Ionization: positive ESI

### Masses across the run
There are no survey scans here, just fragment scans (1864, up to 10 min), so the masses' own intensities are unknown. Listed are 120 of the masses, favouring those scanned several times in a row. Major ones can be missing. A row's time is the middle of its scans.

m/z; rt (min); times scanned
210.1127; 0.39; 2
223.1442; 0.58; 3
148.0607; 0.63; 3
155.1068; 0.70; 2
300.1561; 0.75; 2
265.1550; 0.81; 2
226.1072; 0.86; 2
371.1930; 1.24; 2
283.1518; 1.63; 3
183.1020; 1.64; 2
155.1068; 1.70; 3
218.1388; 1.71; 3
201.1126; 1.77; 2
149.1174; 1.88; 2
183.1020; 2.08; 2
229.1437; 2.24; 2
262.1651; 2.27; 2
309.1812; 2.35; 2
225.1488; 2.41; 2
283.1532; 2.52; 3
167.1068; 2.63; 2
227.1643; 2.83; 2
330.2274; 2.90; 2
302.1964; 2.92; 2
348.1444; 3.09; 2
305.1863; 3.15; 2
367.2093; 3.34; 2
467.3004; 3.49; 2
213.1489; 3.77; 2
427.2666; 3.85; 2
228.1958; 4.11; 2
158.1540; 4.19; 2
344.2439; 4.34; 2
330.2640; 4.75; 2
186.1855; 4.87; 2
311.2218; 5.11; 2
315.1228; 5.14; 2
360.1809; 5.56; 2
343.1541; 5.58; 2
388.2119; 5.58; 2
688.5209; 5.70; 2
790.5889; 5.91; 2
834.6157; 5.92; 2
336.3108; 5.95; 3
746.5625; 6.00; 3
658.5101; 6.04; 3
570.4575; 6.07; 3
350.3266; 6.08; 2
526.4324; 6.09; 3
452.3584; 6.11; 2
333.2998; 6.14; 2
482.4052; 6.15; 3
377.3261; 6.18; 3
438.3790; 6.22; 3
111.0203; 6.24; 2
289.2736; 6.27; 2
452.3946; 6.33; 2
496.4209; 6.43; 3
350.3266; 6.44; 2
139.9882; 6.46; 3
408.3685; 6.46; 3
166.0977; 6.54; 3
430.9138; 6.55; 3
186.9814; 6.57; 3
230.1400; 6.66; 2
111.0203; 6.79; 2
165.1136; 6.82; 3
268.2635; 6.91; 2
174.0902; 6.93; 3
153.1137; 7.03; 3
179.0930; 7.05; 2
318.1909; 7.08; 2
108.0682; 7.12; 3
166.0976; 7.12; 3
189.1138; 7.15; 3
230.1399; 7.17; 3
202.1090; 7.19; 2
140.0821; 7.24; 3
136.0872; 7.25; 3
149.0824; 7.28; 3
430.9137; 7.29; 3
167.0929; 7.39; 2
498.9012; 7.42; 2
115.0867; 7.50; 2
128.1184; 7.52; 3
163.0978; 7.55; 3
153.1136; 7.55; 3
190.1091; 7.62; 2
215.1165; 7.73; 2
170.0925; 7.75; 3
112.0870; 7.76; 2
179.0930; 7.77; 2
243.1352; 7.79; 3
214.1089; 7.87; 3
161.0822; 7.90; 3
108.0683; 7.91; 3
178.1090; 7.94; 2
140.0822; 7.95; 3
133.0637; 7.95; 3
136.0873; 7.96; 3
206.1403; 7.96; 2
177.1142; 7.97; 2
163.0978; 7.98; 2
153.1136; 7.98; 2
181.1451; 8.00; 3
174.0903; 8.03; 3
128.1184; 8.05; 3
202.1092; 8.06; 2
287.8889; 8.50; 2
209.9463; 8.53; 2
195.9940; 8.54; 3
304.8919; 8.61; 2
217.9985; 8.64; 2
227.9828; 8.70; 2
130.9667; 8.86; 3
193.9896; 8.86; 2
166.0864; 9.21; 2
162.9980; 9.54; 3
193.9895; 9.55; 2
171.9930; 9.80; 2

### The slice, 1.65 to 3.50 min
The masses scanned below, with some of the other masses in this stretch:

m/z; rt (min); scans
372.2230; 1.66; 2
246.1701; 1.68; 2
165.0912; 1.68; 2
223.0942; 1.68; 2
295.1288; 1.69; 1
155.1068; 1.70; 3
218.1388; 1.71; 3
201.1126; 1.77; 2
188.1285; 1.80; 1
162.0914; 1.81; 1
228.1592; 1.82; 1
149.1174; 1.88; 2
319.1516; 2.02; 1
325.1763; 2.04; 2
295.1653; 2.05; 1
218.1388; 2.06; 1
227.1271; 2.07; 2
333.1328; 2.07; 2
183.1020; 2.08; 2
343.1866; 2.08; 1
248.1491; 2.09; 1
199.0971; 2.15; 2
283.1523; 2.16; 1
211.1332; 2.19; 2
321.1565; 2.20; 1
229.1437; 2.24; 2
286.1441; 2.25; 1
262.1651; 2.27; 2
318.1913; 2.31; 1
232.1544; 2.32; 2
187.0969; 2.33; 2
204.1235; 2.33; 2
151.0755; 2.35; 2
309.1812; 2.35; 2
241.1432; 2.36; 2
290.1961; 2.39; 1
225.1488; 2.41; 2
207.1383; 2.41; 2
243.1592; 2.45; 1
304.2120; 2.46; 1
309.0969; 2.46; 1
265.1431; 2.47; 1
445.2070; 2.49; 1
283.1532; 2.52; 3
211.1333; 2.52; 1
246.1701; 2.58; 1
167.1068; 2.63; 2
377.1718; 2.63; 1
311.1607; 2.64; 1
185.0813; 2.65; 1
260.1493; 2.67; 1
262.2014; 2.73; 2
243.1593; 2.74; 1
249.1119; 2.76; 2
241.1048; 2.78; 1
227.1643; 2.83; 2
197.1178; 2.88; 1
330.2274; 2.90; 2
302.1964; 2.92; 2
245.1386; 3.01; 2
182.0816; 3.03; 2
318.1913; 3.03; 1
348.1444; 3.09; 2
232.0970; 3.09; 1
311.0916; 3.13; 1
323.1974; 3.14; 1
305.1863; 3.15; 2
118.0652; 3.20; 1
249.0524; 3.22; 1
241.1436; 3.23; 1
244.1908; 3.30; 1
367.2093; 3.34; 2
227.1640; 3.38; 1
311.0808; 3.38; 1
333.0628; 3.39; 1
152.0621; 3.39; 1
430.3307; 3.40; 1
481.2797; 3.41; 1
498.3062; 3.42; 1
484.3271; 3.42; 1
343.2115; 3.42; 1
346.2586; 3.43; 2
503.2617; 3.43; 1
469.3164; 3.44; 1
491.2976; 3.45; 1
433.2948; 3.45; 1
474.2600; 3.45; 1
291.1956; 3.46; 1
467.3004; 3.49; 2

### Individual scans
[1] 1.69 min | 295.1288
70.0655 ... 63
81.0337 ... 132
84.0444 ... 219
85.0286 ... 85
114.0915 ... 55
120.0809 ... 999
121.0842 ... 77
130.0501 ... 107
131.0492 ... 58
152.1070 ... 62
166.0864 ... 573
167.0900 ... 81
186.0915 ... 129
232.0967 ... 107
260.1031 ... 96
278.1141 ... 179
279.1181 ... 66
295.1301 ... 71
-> [M+H]+ of C14H18N2O5. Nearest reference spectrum Glutamylphenylalanine, NC(CCC(=O)NC(Cc1ccccc1)C(=O)O)C(=O)O; the fit is partial, so an isomer is as likely. Belongs to Carboxylic acids and derivatives.

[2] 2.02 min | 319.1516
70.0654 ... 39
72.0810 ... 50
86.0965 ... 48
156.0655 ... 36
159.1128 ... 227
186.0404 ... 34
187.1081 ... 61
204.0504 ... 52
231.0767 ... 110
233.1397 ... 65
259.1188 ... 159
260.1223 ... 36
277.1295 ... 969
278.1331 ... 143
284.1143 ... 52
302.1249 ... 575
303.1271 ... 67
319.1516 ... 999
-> Best ion formula, uncertain: C14H19N6O3+.

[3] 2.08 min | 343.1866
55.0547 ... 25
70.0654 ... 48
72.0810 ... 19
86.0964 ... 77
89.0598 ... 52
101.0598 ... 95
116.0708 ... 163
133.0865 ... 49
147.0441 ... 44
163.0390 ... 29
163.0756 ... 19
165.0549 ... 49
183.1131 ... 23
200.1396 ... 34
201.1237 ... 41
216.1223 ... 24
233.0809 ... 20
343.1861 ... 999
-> Best ion formula, uncertain: C16H27N2O6+. This ion alone may not settle the call.

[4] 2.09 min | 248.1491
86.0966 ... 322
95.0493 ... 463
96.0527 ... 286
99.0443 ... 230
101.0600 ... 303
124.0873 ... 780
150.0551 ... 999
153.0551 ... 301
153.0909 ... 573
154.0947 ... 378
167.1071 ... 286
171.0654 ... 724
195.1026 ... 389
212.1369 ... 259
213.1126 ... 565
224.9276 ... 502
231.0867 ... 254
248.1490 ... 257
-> Mass differences fit H2O + NH3 to 213.1126, C6H10O5 to 86.0966. Best ion formula, uncertain: C11H22NO5+. This scan alone may not settle the call.

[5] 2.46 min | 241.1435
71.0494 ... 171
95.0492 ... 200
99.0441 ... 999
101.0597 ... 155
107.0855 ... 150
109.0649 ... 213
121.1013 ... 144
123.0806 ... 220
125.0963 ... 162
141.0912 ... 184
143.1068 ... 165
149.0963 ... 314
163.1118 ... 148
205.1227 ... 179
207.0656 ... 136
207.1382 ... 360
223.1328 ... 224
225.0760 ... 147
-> Composition C13H21O4+; not identified further.

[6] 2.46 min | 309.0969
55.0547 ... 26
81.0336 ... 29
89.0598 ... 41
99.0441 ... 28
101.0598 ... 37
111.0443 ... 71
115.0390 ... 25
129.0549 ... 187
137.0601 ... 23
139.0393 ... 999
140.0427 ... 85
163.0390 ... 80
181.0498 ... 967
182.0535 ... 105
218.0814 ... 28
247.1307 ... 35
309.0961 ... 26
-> Best ion formula, uncertain: C15H17O7+.

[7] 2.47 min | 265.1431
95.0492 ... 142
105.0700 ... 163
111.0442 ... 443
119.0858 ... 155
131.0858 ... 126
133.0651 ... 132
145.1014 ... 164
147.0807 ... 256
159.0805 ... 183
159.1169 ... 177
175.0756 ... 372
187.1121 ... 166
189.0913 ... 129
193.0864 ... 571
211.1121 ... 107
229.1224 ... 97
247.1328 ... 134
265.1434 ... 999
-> Composition C15H21O4+; not identified further.

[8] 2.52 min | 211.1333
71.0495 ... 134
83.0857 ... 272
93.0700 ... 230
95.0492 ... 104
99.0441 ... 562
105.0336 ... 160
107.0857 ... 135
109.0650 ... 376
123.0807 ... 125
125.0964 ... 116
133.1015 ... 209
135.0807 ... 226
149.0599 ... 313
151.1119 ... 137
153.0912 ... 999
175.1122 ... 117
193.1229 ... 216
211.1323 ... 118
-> Composition C12H19O3+; not identified further.

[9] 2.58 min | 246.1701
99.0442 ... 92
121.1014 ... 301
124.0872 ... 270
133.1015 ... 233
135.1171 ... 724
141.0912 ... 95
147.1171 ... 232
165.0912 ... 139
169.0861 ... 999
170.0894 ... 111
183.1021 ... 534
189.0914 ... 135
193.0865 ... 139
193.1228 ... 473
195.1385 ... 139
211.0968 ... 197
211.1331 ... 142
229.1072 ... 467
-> C12H24NO4+; most likely C12H20O4 as [M+NH4]+. No structure assigned.

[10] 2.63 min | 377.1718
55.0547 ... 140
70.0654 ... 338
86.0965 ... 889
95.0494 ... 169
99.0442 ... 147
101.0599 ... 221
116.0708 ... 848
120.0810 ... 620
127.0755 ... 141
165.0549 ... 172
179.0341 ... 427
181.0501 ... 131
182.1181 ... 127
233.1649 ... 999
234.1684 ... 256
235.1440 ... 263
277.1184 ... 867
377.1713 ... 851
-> Best ion formula, uncertain: C19H25N2O6+.

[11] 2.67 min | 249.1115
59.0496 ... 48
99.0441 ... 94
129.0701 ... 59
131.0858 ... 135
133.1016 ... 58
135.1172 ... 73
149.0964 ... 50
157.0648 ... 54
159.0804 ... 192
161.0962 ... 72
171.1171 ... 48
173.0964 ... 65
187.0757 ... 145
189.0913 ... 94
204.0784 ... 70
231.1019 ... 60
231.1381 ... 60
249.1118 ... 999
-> Composition C14H17O4+; not identified further.

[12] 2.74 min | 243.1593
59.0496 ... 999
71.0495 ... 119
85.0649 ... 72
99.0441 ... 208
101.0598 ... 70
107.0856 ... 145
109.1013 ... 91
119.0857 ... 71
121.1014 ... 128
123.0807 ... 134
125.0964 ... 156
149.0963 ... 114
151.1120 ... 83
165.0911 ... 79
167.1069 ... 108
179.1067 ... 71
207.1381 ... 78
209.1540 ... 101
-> Composition C13H23O4+; not identified further.

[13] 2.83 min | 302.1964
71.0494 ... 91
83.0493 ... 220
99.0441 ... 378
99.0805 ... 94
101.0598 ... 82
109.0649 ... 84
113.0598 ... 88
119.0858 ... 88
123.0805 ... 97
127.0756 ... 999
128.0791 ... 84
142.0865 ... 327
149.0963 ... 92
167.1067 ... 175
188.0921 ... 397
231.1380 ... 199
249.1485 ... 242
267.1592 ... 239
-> Composition C15H28NO5+; not identified further.

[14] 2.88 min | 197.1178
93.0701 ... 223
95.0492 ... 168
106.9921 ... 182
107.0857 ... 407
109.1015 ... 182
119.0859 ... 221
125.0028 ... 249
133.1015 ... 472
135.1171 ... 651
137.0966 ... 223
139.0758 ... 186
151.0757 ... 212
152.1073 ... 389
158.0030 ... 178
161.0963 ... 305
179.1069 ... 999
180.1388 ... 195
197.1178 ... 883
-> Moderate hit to Loliolide, CC1(C)CC(O)CC2(C)OC(=O)C=C12; C11H16O3 as [M+H]+. The formula is firmer than the structure. Belongs to Organoheterocyclic compounds > Benzofurans.

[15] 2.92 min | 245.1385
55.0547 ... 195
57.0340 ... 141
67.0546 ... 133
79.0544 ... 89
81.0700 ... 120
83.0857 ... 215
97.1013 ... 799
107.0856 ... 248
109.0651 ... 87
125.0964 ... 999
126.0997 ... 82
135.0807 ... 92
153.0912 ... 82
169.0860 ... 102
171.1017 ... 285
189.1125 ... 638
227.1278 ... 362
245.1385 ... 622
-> Composition C12H21O5+; not identified further.

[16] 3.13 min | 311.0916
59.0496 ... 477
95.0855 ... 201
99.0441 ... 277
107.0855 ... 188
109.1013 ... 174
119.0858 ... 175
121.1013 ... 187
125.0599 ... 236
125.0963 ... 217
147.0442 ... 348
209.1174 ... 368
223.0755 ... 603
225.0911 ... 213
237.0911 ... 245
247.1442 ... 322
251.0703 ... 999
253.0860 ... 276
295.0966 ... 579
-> Formula only (level 4): ion C18H15O5+; adduct uncertain.

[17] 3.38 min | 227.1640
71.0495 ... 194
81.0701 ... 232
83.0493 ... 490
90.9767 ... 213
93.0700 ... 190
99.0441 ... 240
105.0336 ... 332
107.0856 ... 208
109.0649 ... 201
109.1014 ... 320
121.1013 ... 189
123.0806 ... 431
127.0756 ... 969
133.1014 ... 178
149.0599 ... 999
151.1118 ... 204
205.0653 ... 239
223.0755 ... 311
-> C13H23O3+; most likely C13H22O3 as [M+H]+. No structure assigned.

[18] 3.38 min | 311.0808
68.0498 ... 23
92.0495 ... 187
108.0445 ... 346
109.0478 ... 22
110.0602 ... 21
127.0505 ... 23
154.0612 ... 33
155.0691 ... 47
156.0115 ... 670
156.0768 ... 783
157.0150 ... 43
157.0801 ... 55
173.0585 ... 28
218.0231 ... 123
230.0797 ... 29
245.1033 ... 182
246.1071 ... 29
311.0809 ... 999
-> [M+H]+, C12H14N4O4S, COc1cc(NS(=O)(=O)c2ccc(N)cc2)nc(OC)n1, Sulfadimethoxine [level 2] The isomer Sulfadoxine (COc1ncnc(NS(=O)(=O)c2ccc(N)cc2)c1OC) fits about as well. Class: Benzenoids > Benzene and substituted derivatives.

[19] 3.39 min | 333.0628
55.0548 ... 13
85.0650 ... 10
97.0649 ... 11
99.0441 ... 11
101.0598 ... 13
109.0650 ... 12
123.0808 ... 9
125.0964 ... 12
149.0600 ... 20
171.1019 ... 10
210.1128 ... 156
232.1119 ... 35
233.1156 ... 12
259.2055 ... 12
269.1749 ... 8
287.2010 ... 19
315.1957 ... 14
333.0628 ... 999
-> Appears at about the same time as scan 18, and the two masses fit one molecule, C12H14N4O4S, as [M+H]+ there and [M+Na]+ here. That would make the ion C12H14N4NaO4S+.

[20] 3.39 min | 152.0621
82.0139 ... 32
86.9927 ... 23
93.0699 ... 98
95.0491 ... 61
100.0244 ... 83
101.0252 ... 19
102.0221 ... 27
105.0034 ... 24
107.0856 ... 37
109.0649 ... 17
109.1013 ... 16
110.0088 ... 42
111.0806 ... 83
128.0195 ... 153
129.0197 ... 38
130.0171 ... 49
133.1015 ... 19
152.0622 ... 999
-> No confident match or formula.

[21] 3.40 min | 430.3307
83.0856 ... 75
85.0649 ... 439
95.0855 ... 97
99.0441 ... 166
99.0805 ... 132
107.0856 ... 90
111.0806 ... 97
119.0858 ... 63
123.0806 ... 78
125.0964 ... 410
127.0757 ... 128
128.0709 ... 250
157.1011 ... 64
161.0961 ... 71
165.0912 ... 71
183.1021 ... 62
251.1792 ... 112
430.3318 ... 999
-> C27H44NO3+; most likely C27H43NO3 as [M+H]+. No structure assigned. This scan alone may not settle the call.

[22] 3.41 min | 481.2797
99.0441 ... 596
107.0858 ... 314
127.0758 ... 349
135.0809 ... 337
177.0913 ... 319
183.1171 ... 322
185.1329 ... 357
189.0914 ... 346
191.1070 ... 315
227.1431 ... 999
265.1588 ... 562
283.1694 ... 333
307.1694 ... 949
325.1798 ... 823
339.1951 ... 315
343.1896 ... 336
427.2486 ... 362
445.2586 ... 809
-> Mass differences fit 2 H2O to 445.2586, 3 H2O to 427.2486. Best ion formula, uncertain: C26H41O8+. This ion alone may not settle the call.

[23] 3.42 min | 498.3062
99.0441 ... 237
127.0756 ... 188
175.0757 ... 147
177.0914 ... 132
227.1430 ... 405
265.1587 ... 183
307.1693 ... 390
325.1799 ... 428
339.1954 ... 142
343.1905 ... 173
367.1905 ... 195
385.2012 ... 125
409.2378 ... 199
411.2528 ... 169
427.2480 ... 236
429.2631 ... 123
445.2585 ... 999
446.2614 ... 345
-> C26H44NO8+; most likely C26H40O8 as [M+NH4]+. No structure assigned.

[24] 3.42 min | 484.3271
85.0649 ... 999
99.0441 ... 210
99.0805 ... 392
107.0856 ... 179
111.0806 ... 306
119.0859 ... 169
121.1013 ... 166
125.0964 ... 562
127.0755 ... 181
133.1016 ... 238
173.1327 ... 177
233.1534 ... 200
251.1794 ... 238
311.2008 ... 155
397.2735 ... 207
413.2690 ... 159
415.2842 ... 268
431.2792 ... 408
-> Best ion formula, uncertain: C26H46NO7+.

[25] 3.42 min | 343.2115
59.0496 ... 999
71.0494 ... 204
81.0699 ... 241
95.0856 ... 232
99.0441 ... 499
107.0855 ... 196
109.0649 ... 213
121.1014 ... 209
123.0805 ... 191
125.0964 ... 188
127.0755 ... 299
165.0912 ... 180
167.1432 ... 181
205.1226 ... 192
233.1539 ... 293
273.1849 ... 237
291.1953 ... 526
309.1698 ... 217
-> Best ion formula, uncertain: C18H31O6+.

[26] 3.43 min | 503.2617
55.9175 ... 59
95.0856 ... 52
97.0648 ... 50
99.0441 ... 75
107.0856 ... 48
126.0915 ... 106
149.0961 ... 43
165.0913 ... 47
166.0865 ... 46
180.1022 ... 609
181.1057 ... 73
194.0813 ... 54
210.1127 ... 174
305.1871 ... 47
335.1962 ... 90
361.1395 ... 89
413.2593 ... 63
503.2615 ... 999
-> Appears at about the same time as scan 23, and together they fit one molecule, C26H40O8, as [M+NH4]+ there and [M+Na]+ here. The ion is then C26H40NaO8+.

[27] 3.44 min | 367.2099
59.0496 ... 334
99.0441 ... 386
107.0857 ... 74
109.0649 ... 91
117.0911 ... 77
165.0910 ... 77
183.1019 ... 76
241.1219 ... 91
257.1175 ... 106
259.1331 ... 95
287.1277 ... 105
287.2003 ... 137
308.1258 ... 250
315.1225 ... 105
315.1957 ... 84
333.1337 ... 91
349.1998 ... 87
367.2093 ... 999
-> Mass differences fit H2O to 349.1998. Best ion formula, uncertain: C18H32NaO6+. This scan alone may not settle the call.

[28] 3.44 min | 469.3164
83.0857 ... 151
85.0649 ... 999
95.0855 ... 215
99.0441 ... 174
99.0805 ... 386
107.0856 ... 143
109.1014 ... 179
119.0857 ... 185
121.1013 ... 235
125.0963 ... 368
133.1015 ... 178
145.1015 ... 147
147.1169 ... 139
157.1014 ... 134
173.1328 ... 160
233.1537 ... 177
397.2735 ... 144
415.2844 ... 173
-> Mass differences fit 3 H2O to 415.2844. Best ion formula, uncertain: C26H45O7+.

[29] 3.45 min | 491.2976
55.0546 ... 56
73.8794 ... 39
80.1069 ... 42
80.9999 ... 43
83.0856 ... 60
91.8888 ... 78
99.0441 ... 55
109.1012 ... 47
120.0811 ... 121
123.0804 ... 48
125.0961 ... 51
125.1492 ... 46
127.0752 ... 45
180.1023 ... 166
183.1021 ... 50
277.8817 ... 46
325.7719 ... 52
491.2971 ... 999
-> Small ions: 125.0961 C8H13O+, 120.0811 C8H10N+, 99.0441 C5H7O2+, 83.0856 C6H11+, 55.0546 C4H7+. Often a marker: 120.0811 (phenylalanine immonium); isomers are possible.

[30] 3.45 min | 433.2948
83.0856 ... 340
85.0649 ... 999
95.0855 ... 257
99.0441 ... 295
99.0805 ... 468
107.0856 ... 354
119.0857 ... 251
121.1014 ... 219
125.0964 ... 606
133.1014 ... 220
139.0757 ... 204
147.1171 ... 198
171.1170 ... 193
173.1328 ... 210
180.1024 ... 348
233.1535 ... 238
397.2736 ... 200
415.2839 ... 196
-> Composition C26H41O5+; not identified further.

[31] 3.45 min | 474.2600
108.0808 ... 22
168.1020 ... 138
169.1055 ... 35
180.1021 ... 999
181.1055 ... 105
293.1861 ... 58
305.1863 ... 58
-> Candidate ion formulas, none certain: C25H36N3O6+, score 0.54. Top candidate: [M+H]+ of C25H35N3O6.

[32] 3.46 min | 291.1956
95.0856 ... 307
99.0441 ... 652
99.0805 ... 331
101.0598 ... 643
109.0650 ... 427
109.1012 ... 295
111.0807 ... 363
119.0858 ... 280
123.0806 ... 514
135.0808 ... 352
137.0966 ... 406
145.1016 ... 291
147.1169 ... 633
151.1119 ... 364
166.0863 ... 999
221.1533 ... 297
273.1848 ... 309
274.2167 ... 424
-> Mass differences fit H2O to 273.1848. Composition C18H27O3+; not identified further.

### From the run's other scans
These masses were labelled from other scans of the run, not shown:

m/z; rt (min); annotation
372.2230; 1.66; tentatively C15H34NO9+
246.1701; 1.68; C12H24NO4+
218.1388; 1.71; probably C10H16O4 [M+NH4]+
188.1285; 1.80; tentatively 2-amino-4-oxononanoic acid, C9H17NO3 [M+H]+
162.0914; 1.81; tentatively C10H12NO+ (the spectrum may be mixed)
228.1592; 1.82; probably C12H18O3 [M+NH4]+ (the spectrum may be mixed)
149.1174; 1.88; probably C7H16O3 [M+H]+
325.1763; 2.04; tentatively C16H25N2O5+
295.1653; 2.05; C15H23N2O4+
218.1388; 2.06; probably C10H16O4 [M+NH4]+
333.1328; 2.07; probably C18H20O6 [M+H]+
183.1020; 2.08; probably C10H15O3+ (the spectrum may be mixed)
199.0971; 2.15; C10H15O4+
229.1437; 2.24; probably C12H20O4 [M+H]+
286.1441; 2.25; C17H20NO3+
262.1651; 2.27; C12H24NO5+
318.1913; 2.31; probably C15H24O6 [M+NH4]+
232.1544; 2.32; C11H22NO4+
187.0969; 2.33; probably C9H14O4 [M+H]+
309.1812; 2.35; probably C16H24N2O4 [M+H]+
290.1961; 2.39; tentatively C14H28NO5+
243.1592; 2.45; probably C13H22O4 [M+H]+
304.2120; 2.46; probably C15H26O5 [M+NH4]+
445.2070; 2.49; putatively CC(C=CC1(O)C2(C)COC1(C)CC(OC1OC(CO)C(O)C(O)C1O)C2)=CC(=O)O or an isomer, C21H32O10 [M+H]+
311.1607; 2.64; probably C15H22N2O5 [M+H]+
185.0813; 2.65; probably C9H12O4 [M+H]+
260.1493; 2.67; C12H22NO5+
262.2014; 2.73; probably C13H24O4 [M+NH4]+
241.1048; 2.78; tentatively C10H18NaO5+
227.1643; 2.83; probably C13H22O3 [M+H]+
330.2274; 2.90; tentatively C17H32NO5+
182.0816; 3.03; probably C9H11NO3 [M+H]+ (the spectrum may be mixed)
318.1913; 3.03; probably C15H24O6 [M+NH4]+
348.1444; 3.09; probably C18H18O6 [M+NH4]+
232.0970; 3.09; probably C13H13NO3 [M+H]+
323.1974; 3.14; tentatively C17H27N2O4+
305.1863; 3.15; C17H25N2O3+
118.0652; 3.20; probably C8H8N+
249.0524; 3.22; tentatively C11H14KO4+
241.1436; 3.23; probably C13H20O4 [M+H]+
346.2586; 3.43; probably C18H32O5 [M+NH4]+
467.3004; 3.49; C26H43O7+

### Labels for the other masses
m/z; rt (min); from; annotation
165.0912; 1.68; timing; probably [M+H-2H2O]+ of the molecule that gives 218.1388 (C10H16O4)
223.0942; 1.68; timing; probably [M+Na]+ of the molecule that gives 218.1388 (C10H16O4)
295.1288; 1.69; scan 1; tentatively Glutamylphenylalanine or an isomer, C14H18N2O5 [M+H]+
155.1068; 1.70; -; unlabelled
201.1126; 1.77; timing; probably [M+H]+ of the molecule that gives 218.1388 (C10H16O4)
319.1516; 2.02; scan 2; tentatively C14H19N6O3+
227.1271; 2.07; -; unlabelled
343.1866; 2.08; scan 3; tentatively C16H27N2O6+
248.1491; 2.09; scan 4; tentatively C11H22NO5+
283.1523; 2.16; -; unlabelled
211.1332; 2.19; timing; probably [M+H-H2O]+ of the molecule that gives 229.1437 (C12H20O4)
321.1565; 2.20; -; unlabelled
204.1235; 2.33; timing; probably [M+NH4]+ of the molecule that gives 187.0969 (C9H14O4)
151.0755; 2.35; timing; probably [M+H-2H2O]+ of the molecule that gives 187.0969 (C9H14O4)
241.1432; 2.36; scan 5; C13H21O4+
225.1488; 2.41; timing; probably [M+H-H2O]+ of the molecule that gives 243.1592 (C13H22O4)
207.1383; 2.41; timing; probably [M+H-2H2O]+ of the molecule that gives 243.1592 (C13H22O4)
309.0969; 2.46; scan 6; tentatively C15H17O7+
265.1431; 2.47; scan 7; C15H21O4+
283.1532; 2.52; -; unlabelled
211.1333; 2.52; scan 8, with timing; probably [M+H-H2O]+ of the molecule that gives 246.1701 (C12H20O4)
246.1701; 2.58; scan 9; probably C12H20O4 [M+NH4]+
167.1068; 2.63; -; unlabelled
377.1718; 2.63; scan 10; tentatively C19H25N2O6+
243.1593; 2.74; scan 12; C13H23O4+
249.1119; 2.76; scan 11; C14H17O4+
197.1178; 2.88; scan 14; tentatively Loliolide or an isomer, C11H16O3 [M+H]+
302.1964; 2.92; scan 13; C15H28NO5+
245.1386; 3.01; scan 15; C12H21O5+
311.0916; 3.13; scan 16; C18H15O5+
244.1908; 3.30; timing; probably [M+NH4]+ of the molecule that gives 227.1640 (C13H22O3)
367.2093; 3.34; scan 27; tentatively C18H32NaO6+
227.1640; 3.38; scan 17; probably C13H22O3 [M+H]+
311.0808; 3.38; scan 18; putatively Sulfadimethoxine or an isomer, C12H14N4O4S [M+H]+, often an added standard
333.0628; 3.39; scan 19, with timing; probably [M+Na]+ of the molecule that gives 311.0808 (putatively Sulfadimethoxine or an isomer), often an added standard
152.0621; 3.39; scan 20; unlabelled
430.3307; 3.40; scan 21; probably C27H43NO3 [M+H]+
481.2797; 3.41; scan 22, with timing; probably [M+H]+ of the molecule that gives 498.3062 (C26H40O8)
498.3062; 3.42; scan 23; probably C26H40O8 [M+NH4]+
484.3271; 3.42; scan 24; tentatively C26H46NO7+
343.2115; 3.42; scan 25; tentatively C18H31O6+
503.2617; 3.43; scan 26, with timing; probably [M+Na]+ of the molecule that gives 498.3062 (C26H40O8)
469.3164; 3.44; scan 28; tentatively C26H45O7+
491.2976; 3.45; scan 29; unlabelled
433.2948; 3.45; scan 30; C26H41O5+
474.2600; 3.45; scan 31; unlabelled
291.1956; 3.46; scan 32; C18H27O3+

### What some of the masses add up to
- At 1.71 min, 4 masses probably come from one molecule, C10H16O4: 218.1388 [M+NH4]+, 201.1126 [M+H]+, 223.0942 [M+Na]+ and 165.0912 [M+H-2H2O]+.
- At 2.24 min, 2 masses probably come from one molecule, C12H20O4: 229.1437 [M+H]+ and 211.1332 [M+H-H2O]+.
- At 2.33 min, 3 masses probably come from one molecule, C9H14O4: 187.0969 [M+H]+, 204.1235 [M+NH4]+ and 151.0755 [M+H-2H2O]+.
- At 2.45 min, 3 masses probably come from one molecule, C13H22O4: 243.1592 [M+H]+, 225.1488 [M+H-H2O]+ and 207.1383 [M+H-2H2O]+.
- At 2.58 min, 2 masses probably come from one molecule, C12H20O4: 246.1701 [M+NH4]+ and 211.1333 [M+H-H2O]+.
- At 3.38 min, 2 masses probably come from one molecule, C13H22O3: 227.1640 [M+H]+ and 244.1908 [M+NH4]+.
- At 3.38 min, 2 masses probably come from one molecule, putatively Sulfadimethoxine or an isomer (C12H14N4O4S), often an added standard: 311.0808 [M+H]+ and 333.0628 [M+Na]+.
- At 3.42 min, 3 masses probably come from one molecule, C26H40O8: 498.3062 [M+NH4]+, 481.2797 [M+H]+ and 503.2617 [M+Na]+.